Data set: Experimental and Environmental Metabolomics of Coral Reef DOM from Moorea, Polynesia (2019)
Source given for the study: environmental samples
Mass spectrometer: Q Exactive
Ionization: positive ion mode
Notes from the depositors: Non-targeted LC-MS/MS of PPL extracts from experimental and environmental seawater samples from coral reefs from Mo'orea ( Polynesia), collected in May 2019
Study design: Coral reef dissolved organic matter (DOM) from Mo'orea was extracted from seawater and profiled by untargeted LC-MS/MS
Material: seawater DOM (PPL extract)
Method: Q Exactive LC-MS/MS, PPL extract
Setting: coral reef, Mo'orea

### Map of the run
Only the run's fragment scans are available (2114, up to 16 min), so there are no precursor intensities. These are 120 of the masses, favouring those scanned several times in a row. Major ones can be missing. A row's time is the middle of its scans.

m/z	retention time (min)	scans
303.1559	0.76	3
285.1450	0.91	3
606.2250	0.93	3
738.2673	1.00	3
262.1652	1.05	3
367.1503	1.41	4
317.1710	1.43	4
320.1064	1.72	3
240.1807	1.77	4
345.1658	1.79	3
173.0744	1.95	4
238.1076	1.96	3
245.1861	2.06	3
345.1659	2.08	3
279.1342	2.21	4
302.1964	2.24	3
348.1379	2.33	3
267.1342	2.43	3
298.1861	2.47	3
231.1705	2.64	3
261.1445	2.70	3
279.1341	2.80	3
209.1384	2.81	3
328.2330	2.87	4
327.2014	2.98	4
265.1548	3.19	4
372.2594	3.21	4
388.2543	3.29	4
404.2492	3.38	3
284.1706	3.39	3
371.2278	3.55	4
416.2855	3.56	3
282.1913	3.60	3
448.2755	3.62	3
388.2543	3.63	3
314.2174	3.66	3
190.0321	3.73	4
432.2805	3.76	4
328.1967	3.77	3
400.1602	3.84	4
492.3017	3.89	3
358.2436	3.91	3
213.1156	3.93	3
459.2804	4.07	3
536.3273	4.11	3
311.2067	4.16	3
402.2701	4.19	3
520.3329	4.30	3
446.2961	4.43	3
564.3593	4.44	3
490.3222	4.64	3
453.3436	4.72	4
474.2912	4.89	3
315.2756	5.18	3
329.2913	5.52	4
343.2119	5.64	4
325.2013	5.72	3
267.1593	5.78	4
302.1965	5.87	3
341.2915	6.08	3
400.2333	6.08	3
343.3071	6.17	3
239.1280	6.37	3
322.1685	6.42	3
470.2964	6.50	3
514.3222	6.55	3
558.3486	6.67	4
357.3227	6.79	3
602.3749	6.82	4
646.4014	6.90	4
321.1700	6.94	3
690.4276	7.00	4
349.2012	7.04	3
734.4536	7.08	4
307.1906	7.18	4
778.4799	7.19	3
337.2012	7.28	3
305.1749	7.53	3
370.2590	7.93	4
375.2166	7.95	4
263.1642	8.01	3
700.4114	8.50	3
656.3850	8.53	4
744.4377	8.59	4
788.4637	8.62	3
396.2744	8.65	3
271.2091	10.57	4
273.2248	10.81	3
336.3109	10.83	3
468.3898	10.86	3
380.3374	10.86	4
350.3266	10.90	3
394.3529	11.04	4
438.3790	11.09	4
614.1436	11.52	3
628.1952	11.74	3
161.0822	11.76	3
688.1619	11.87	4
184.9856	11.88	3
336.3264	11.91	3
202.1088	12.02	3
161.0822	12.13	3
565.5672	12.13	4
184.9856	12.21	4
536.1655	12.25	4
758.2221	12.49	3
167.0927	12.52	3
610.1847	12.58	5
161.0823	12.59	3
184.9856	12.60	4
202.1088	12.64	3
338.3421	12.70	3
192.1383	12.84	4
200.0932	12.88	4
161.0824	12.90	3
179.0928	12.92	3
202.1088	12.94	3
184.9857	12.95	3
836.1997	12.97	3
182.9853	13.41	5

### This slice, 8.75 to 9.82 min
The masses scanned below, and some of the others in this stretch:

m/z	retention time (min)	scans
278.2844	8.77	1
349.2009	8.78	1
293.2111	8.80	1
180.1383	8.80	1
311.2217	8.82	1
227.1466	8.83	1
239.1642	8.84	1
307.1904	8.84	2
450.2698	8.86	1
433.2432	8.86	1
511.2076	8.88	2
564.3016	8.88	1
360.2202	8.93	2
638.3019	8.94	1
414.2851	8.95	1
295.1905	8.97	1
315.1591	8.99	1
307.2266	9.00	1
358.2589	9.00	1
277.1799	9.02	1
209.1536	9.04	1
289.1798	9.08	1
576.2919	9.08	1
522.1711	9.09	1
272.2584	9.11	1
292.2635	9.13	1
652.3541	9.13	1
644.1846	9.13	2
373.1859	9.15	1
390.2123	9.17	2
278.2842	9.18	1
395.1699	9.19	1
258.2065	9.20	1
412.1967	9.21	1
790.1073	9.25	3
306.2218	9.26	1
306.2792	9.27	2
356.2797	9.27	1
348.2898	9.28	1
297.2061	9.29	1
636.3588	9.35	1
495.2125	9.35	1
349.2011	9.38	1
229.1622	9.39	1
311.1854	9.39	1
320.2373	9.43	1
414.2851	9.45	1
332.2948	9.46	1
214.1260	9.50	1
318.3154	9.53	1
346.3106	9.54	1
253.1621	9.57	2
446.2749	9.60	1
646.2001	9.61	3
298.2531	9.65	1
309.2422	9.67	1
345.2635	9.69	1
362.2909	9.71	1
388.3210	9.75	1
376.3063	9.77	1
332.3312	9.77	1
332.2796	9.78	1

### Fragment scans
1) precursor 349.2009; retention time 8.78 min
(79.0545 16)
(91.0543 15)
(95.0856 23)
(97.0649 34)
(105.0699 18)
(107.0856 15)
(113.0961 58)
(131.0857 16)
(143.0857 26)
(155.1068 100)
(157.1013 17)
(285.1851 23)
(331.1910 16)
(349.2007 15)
Ion C20H29O5+, likely [M+H]+ of C20H28O5; structure open.
Peak assignments:
- 79.0545 C6H7+
- 91.0543 C7H7+
- 95.0856 C7H11+
- 97.0649 C6H9O+
- 105.0699 C8H9+
- 107.0856 C8H11+
- 113.0961 C7H13O+
- 131.0857 C10H11+
- 143.0857 C11H11+
- 155.1068 C9H15O2+
- 157.1013 C12H13+
- 285.1851 C19H25O2+
- 331.1910 C20H27O4+
- 349.2007 precursor

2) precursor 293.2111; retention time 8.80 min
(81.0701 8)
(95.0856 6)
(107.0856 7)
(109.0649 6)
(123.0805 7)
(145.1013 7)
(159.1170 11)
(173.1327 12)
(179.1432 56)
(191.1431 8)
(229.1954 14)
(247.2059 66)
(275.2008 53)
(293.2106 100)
Ion formula C18H29O3+; adduct and structure open.
Peak assignments:
- 81.0701 C6H9+
- 95.0856 C7H11+
- 107.0856 C8H11+
- 109.0649 C7H9O+
- 123.0805 C8H11O+
- 145.1013 C11H13+
- 159.1170 C12H15+
- 173.1327 C13H17+
- 179.1432 C12H19O+
- 191.1431 C13H19O+
- 229.1954 C17H25+
- 247.2059 C17H27O+
- 275.2008 C18H27O2+
- 293.2106 precursor

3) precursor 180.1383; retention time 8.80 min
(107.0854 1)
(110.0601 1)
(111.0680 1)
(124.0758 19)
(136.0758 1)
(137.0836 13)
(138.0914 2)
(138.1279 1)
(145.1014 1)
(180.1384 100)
Ion formula C11H18NO+; adduct and structure open.
Peak assignments:
- 110.0601 C6H8NO+
- 124.0758 C7H10NO+
- 137.0836 C8H11NO+•
- 138.0914 C8H12NO+
- 180.1384 precursor

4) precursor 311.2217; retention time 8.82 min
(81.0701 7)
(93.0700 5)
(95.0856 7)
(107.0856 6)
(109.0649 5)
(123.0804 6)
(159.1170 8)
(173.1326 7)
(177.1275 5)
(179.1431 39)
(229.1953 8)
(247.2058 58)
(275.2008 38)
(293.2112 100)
Ion formula C18H31O4+; adduct and structure open.
Peak assignments:
- 81.0701 C6H9+
- 93.0700 C7H9+
- 95.0856 C7H11+
- 107.0856 C8H11+
- 109.0649 C7H9O+
- 123.0804 C8H11O+
- 159.1170 C12H15+
- 177.1275 C12H17O+
- 179.1431 C12H19O+
- 229.1953 C17H25+
- 247.2058 C17H27O+
- 275.2008 C18H27O2+
- 293.2112 C18H29O3+

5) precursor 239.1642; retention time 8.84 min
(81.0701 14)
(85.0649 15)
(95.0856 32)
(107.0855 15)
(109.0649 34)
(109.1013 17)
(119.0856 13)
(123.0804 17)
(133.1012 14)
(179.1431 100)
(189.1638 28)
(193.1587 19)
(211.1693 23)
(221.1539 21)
Ion C14H23O3+, likely [M+H]+ of C14H22O3; structure open.
Peak assignments:
- 81.0701 C6H9+
- 85.0649 C5H9O+
- 95.0856 C7H11+
- 107.0855 C8H11+
- 109.0649 C7H9O+
- 109.1013 C8H13+
- 119.0856 C9H11+
- 123.0804 C8H11O+
- 133.1012 C10H13+
- 179.1431 C12H19O+
- 193.1587 C13H21O+
- 211.1693 C13H23O2+
- 221.1539 C14H21O2+

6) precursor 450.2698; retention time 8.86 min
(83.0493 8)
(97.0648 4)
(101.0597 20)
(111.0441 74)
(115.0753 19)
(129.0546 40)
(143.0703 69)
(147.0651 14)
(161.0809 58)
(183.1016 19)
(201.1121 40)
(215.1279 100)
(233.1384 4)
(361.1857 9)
Ion C21H40NO9+, likely [M+NH4]+ of C21H36O9; structure open.
Peak assignments:
- 83.0493 C5H7O+
- 97.0648 C6H9O+
- 101.0597 C5H9O2+
- 111.0441 C6H7O2+
- 115.0753 C6H11O2+
- 129.0546 C6H9O3+
- 143.0703 C7H11O3+
- 147.0651 C6H11O4+
- 161.0809 C7H13O4+
- 183.1016 C10H15O3+
- 201.1121 C10H17O4+
- 215.1279 C11H19O4+
- 233.1384 C11H21O5+
- 361.1857 C17H29O8+

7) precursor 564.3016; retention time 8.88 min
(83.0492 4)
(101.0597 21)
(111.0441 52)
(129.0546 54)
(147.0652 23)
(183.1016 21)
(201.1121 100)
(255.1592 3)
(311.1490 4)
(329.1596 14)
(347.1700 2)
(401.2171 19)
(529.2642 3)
Ion C26H46NO12+, likely [M+NH4]+ of C26H42O12; structure open. Likely class: Carboxylic acids and derivatives.
Candidates for C26H42O12 [M+NH4]+, with the chance of each:
- 18% O=C(O)CCCCC(=O)OCCCCOC(=O)CCCCC(=O)OCCCCOC(=O)CCCCC(=O)O (in silico)
- 82% not listed
Peak assignments:
- 83.0492 C5H7O+
- 101.0597 C5H9O2+
- 111.0441 C6H7O2+
- 129.0546 C6H9O3+
- 147.0652 C6H11O4+
- 183.1016 C10H15O3+
- 201.1121 C10H17O4+
- 329.1596 C16H25O7+
- 401.2171 C20H33O8+

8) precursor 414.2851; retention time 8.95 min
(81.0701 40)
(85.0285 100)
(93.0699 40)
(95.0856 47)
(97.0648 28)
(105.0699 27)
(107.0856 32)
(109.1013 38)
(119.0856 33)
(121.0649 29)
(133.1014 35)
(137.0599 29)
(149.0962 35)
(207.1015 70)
Ion formula C22H40NO6+; adduct and structure open. This ion alone may not settle the call.
Peak assignments:
- 81.0701 C6H9+
- 85.0285 C4H5O2+
- 93.0699 C7H9+
- 95.0856 C7H11+
- 97.0648 C6H9O+
- 105.0699 C8H9+
- 107.0856 C8H11+
- 109.1013 C8H13+
- 119.0856 C9H11+
- 121.0649 C8H9O+
- 133.1014 C10H13+
- 137.0599 C8H9O2+
- 149.0962 C10H13O+
- 207.1015 C12H15O3+

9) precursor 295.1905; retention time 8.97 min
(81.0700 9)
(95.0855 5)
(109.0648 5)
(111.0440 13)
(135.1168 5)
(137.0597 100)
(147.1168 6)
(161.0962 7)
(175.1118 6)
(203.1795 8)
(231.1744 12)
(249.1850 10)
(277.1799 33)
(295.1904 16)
Ion formula C17H27O4+; adduct and structure open.
Peak assignments:
- 81.0700 C6H9+
- 95.0855 C7H11+
- 109.0648 C7H9O+
- 111.0440 C6H7O2+
- 135.1168 C10H15+
- 137.0597 C8H9O2+
- 147.1168 C11H15+
- 161.0962 C11H13O+
- 175.1118 C12H15O+
- 203.1795 C15H23+
- 231.1744 C16H23O+
- 249.1850 C16H25O2+
- 277.1799 C17H25O3+
- 295.1904 precursor

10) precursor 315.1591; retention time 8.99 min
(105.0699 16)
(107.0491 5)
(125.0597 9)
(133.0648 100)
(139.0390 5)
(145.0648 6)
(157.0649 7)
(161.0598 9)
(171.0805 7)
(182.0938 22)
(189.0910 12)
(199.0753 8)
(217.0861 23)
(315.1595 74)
Ion formula C19H23O4+; adduct and structure open.
Peak assignments:
- 105.0699 C8H9+
- 107.0491 C7H7O+
- 125.0597 C7H9O2+
- 133.0648 C9H9O+
- 139.0390 C7H7O3+
- 145.0648 C10H9O+
- 157.0649 C11H9O+
- 161.0598 C10H9O2+
- 171.0805 C12H11O+
- 182.0938 C10H14O3+•
- 189.0910 C12H13O2+
- 199.0753 C13H11O2+
- 217.0861 C13H13O3+
- 315.1595 precursor

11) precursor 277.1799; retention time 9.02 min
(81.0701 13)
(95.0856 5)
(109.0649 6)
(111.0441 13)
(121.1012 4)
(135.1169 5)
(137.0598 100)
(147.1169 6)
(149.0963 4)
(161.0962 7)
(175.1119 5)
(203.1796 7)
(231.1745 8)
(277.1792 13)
Ion formula C17H25O3+; adduct and structure open.
Peak assignments:
- 81.0701 C6H9+
- 95.0856 C7H11+
- 109.0649 C7H9O+
- 111.0441 C6H7O2+
- 121.1012 C9H13+
- 135.1169 C10H15+
- 137.0598 C8H9O2+
- 147.1169 C11H15+
- 149.0963 C10H13O+
- 161.0962 C11H13O+
- 175.1119 C12H15O+
- 203.1796 C15H23+
- 231.1745 C16H23O+
- 277.1792 precursor

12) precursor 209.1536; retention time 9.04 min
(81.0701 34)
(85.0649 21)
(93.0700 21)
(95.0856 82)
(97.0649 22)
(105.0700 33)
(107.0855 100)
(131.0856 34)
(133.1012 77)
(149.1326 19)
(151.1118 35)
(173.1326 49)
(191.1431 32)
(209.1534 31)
Ion formula C13H21O2+; adduct and structure open.
Peak assignments:
- 81.0701 C6H9+
- 85.0649 C5H9O+
- 93.0700 C7H9+
- 95.0856 C7H11+
- 97.0649 C6H9O+
- 105.0700 C8H9+
- 107.0855 C8H11+
- 131.0856 C10H11+
- 133.1012 C10H13+
- 149.1326 C11H17+
- 151.1118 C10H15O+
- 173.1326 C13H17+
- 191.1431 C13H19O+
- 209.1534 precursor

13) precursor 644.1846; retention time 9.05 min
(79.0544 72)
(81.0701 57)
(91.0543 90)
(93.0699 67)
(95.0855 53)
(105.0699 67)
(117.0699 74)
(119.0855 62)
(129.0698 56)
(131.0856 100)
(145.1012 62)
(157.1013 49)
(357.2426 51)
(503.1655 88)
Losses from the precursor: C2H8NO4P to 503.1655. By mass alone: 157.1013 C12H13+, 145.1012 C11H13+, 131.0856 C10H11+, 129.0698 C10H9+, 119.0855 C9H11+, 117.0699 C9H9+, 105.0699 C8H9+, 95.0855 C7H11+, 93.0699 C7H9+, 91.0543 C7H7+, 81.0701 C6H9+, 79.0544 C6H7+. Possible markers: 91.0543 (benzyl or tropylium).

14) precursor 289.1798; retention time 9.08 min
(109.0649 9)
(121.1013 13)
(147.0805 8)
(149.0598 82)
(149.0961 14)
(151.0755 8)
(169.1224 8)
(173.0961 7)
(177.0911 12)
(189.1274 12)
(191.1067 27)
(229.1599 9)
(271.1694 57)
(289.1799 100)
Ion formula C18H25O3+; adduct and structure open.
Peak assignments:
- 109.0649 C7H9O+
- 121.1013 C9H13+
- 147.0805 C10H11O+
- 149.0598 C9H9O2+
- 149.0961 C10H13O+
- 151.0755 C9H11O2+
- 169.1224 C10H17O2+
- 173.0961 C12H13O+
- 177.0911 C11H13O2+
- 189.1274 C13H17O+
- 191.1067 C12H15O2+
- 271.1694 C18H23O2+
- 289.1799 precursor

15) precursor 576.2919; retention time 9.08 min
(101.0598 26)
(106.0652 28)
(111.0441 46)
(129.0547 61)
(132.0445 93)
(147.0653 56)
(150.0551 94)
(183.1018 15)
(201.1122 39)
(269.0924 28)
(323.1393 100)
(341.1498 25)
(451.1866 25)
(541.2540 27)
Ion C29H42N3O9+, likely [M+NH4]+ of C29H38N2O9; structure open.
Peak assignments:
- 101.0598 C5H9O2+
- 106.0652 C7H8N+
- 111.0441 C6H7O2+
- 129.0547 C6H9O3+
- 132.0445 C8H6NO+
- 147.0653 C6H11O4+
- 150.0551 C8H8NO2+
- 183.1018 C10H15O3+
- 201.1122 C10H17O4+
- 269.0924 C15H13N2O3+
- 323.1393 C19H19N2O3+
- 341.1498 C19H21N2O4+
- 541.2540 C29H37N2O8+

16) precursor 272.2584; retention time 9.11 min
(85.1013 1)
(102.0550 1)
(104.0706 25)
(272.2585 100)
Ion formula C16H34NO2+; adduct and structure open.
Candidates for C16H33NO2 [M+H]+, with the chance of each:
- 44% 2-(Dodecyldimethylammonio)acetate, CCCCCCCCCCCC[N+](C)(C)CC(=O)[O-]
- 56% not listed
Peak assignments:
- 85.1013 C6H13+
- 104.0706 C4H10NO2+
- 272.2585 precursor

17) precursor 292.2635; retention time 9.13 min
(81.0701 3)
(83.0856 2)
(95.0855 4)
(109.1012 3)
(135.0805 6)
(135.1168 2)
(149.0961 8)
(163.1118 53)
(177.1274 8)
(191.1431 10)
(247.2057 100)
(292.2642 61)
Ion formula C19H34NO+; adduct and structure open.
Peak assignments:
- 135.0805 C9H11O+
- 149.0961 C10H13O+
- 163.1118 C11H15O+
- 177.1274 C12H17O+
- 191.1431 C13H19O+
- 247.2057 C17H27O+
- 292.2642 precursor

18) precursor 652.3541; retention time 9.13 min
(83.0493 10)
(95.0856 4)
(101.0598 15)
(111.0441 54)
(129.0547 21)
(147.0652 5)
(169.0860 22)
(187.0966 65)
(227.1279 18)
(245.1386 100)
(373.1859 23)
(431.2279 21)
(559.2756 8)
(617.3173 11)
Ion C30H54NO14+, likely [M+NH4]+ of C30H50O14; structure open. Likely class: Carboxylic acids and derivatives.
Peak assignments:
- 83.0493 C5H7O+
- 101.0598 C5H9O2+
- 111.0441 C6H7O2+
- 129.0547 C6H9O3+
- 147.0652 C6H11O4+
- 169.0860 C9H13O3+
- 187.0966 C9H15O4+
- 227.1279 C12H19O4+
- 245.1386 C12H21O5+
- 373.1859 C18H29O8+
- 431.2279 C21H35O9+
- 559.2756 C27H43O12+
- 617.3173 C30H49O13+

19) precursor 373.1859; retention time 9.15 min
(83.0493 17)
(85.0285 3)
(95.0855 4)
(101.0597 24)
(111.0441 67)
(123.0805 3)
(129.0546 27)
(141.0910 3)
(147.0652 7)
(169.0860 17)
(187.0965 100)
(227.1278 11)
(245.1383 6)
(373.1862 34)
Ion formula C18H29O8+; adduct and structure open.
Peak assignments:
- 83.0493 C5H7O+
- 95.0855 C7H11+
- 101.0597 C5H9O2+
- 111.0441 C6H7O2+
- 129.0546 C6H9O3+
- 147.0652 C6H11O4+
- 169.0860 C9H13O3+
- 187.0965 C9H15O4+
- 227.1278 C12H19O4+
- 245.1383 C12H21O5+
- 373.1862 precursor

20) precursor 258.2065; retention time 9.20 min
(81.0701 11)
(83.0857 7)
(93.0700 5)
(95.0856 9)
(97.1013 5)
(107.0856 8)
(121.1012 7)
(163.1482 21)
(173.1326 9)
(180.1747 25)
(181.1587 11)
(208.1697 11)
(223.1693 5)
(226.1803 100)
Ion formula C14H28NO3+; adduct and structure open. Likely class: Fatty Acyls.
Peak assignments:
- 81.0701 C6H9+
- 83.0857 C6H11+
- 93.0700 C7H9+
- 95.0856 C7H11+
- 97.1013 C7H13+
- 107.0856 C8H11+
- 121.1012 C9H13+
- 163.1482 C12H19+
- 173.1326 C13H17+
- 180.1747 C12H22N+
- 181.1587 C12H21O+
- 208.1697 C13H22NO+
- 223.1693 C14H23O2+
- 226.1803 C13H24NO2+

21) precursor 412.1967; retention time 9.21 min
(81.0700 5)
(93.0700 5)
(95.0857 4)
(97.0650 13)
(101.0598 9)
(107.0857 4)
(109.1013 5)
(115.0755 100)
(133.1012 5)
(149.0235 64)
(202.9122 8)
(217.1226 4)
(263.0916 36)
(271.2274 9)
Ion C20H30NO8+, likely [M+NH4]+ of C20H26O8; structure open.
Peak assignments:
- 81.0700 C6H9+
- 93.0700 C7H9+
- 95.0857 C7H11+
- 97.0650 C6H9O+
- 101.0598 C5H9O2+
- 107.0857 C8H11+
- 109.1013 C8H13+
- 115.0755 C6H11O2+
- 133.1012 C10H13+
- 149.0235 C8H5O3+
- 217.1226 C14H17O2+
- 263.0916 C14H15O5+

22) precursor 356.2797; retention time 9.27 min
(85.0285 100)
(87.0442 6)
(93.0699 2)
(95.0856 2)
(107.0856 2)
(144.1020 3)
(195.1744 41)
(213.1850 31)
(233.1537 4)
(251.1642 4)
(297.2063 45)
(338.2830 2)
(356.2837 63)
Level 3: CAR 13:1 | C20H37NO4 | [M+H]+.
Peak assignments:
- 85.0285 C4H5O2+
- 87.0442 C4H7O2+
- 195.1744 C13H23O+
- 213.1850 C13H25O2+
- 297.2063 C17H29O4+
- 356.2837 precursor

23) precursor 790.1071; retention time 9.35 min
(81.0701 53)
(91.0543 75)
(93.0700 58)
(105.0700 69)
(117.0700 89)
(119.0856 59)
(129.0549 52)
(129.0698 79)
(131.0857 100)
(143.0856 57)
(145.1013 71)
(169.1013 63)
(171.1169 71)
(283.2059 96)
By mass alone: 171.1169 C13H15+, 169.1013 C13H13+, 145.1013 C11H13+, 143.0856 C11H11+, 131.0857 C10H11+, 129.0698 C10H9+, 129.0549 C6H9O3+, 119.0856 C9H11+, 117.0700 C9H9+, 105.0700 C8H9+, 93.0700 C7H9+, 91.0543 C7H7+, 81.0701 C6H9+. Possible markers: 91.0543 (benzyl or tropylium).

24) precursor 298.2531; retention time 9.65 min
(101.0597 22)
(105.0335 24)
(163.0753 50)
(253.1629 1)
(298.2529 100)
Best ion formula, uncertain: C21H32N+. May be an in-source fragment.

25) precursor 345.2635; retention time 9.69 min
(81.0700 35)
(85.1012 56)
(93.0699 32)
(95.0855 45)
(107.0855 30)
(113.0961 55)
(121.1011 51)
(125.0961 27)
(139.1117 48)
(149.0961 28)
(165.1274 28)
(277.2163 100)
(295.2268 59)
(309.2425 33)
Tentatively the lipid FA 18:1;O3 methyl ester (C19H36O5, [M+H]+).
Peak assignments:
- 81.0700 C6H9+
- 85.1012 C6H13+
- 93.0699 C7H9+
- 95.0855 C7H11+
- 107.0855 C8H11+
- 113.0961 C7H13O+
- 121.1011 C9H13+
- 125.0961 C8H13O+
- 139.1117 C9H15O+
- 149.0961 C10H13O+
- 165.1274 C11H17O+
- 277.2163 C18H29O2+
- 295.2268 C18H31O3+
- 309.2425 C19H33O3+

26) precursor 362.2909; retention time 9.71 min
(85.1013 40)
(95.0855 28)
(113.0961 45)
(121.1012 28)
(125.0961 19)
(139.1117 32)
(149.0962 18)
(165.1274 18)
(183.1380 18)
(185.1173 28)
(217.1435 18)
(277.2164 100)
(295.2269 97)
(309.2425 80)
Elutes with scan 25, and together they fit one molecule, C19H36O5, as [M+H]+ there and [M+NH4]+ here. From this scan alone: Formula candidates: C19H40NO5+, score 0.63. Assuming C19H40NO5+: assigned product ions: 309.2425 C19H33O3+, 295.2269 C18H31O3+, 277.2164 C18H29O2+, 217.1435 C11H21O4+, 185.1173 C10H17O3+, 183.1380 C11H19O2+, 165.1274 C11H17O+, 149.0962 C10H13O+, 139.1117 C9H15O+, 125.0961 C8H13O+, 121.1012 C9H13+, 113.0961 C7H13O+, 95.0855 C7H11+, 85.1013 C6H13+.

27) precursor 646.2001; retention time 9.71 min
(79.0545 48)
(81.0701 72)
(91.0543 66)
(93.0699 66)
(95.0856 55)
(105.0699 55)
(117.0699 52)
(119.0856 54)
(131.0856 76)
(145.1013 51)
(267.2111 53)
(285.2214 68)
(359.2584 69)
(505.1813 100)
Losses from the precursor: C2H8NO4P to 505.1813. By mass alone: 145.1013 C11H13+, 131.0856 C10H11+, 119.0856 C9H11+, 117.0699 C9H9+, 105.0699 C8H9+, 95.0856 C7H11+, 93.0699 C7H9+, 91.0543 C7H7+, 81.0701 C6H9+, 79.0545 C6H7+. Possible markers: 91.0543 (benzyl or tropylium).

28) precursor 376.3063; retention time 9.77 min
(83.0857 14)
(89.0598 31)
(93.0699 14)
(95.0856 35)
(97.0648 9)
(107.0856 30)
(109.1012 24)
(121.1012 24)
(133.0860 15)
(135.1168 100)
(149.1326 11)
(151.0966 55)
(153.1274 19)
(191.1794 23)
Ion C20H42NO5+, likely [M+NH4]+ of C20H38O5; structure open.
Peak assignments:
- 83.0857 C6H11+
- 93.0699 C7H9+
- 95.0856 C7H11+
- 97.0648 C6H9O+
- 107.0856 C8H11+
- 109.1012 C8H13+
- 121.1012 C9H13+
- 135.1168 C10H15+
- 149.1326 C11H17+
- 151.0966 C6H15O4+
- 153.1274 C10H17O+
- 191.1794 C14H23+

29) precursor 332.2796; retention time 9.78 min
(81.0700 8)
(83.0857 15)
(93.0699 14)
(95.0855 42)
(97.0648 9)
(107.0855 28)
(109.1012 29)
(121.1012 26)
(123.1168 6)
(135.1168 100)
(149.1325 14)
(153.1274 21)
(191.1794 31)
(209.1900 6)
Ion C18H38NO4+, likely [M+NH4]+ of C18H34O4; structure open.
Candidates for C18H34O4 [M+NH4]+, with the chance of each:
- 29% CC(C)CC(C)(C#CC(C)(CC(C)C)OCCO)OCCO
- 71% not listed
Peak assignments:
- 81.0700 C6H9+
- 83.0857 C6H11+
- 93.0699 C7H9+
- 95.0855 C7H11+
- 97.0648 C6H9O+
- 107.0855 C8H11+
- 109.1012 C8H13+
- 121.1012 C9H13+
- 123.1168 C9H15+
- 135.1168 C10H15+
- 149.1325 C11H17+
- 153.1274 C10H17O+

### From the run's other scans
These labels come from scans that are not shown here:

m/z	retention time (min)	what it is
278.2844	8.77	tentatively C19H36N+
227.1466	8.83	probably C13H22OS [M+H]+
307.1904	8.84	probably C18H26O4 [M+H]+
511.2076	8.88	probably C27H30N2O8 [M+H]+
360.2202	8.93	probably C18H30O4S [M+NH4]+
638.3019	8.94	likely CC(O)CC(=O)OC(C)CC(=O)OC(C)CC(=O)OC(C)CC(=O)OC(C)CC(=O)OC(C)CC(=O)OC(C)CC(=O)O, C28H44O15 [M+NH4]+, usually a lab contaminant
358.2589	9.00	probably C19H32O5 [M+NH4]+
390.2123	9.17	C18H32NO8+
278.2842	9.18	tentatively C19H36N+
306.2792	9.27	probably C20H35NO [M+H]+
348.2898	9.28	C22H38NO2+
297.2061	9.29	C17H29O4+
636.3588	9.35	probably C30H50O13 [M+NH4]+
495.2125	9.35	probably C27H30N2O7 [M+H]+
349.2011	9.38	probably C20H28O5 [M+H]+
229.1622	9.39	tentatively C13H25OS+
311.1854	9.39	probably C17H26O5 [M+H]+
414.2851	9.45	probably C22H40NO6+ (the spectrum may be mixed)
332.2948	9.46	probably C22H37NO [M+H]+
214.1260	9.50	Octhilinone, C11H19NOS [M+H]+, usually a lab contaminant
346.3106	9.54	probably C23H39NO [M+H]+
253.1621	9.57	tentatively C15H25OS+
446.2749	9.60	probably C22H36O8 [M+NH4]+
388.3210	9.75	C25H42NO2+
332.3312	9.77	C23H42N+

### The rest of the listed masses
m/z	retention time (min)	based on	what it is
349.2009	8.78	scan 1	probably C20H28O5 [M+H]+
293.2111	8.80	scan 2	C18H29O3+
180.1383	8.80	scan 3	C11H18NO+
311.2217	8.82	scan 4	C18H31O4+
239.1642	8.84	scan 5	probably C14H22O3 [M+H]+
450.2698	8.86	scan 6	probably C21H36O9 [M+NH4]+
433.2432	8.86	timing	probably [M+H]+ of the molecule that gives 450.2698 (C21H36O9)
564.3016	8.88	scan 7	probably C26H42O12 [M+NH4]+
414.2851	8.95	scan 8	probably C22H40NO6+
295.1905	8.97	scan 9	C17H27O4+
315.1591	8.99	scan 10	C19H23O4+
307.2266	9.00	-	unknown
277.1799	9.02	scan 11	C17H25O3+
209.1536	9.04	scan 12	C13H21O2+
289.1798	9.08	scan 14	C18H25O3+
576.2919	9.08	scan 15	probably C29H38N2O9 [M+NH4]+
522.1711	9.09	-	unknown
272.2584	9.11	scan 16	C16H34NO2+
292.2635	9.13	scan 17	C19H34NO+
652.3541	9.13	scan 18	probably C30H50O14 [M+NH4]+
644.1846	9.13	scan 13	unknown
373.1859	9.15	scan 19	C18H29O8+
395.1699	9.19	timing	probably [M+H]+ of the molecule that gives 412.1967 (C20H26O8)
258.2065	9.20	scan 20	C14H28NO3+
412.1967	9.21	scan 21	probably C20H26O8 [M+NH4]+
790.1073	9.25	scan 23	unknown
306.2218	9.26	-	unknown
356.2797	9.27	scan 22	CAR 13:1, C20H37NO4 [M+H]+
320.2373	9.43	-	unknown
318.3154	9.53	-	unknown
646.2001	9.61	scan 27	unknown
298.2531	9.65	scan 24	tentatively C21H32N+
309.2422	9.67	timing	probably [M+H-2H2O]+ of the molecule that gives 345.2635 (tentatively FA 18:1;O3 methyl ester)
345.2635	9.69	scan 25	tentatively FA 18:1;O3 methyl ester, C19H36O5 [M+H]+
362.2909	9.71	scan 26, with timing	probably [M+NH4]+ of the molecule that gives 345.2635 (tentatively FA 18:1;O3 methyl ester)
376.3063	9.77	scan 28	probably C20H38O5 [M+NH4]+
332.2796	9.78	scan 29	probably C18H34O4 [M+NH4]+

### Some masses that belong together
- At 8.86 min, 2 masses probably come from one molecule, C21H36O9: 450.2698 [M+NH4]+ and 433.2432 [M+H]+.
- At 9.21 min, 2 masses probably come from one molecule, C20H26O8: 412.1967 [M+NH4]+ and 395.1699 [M+H]+.
- At 9.69 min, 3 masses probably come from one molecule, tentatively FA 18:1;O3 methyl ester (C19H36O5): 345.2635 [M+H]+, 362.2909 [M+NH4]+ and 309.2422 [M+H-2H2O]+.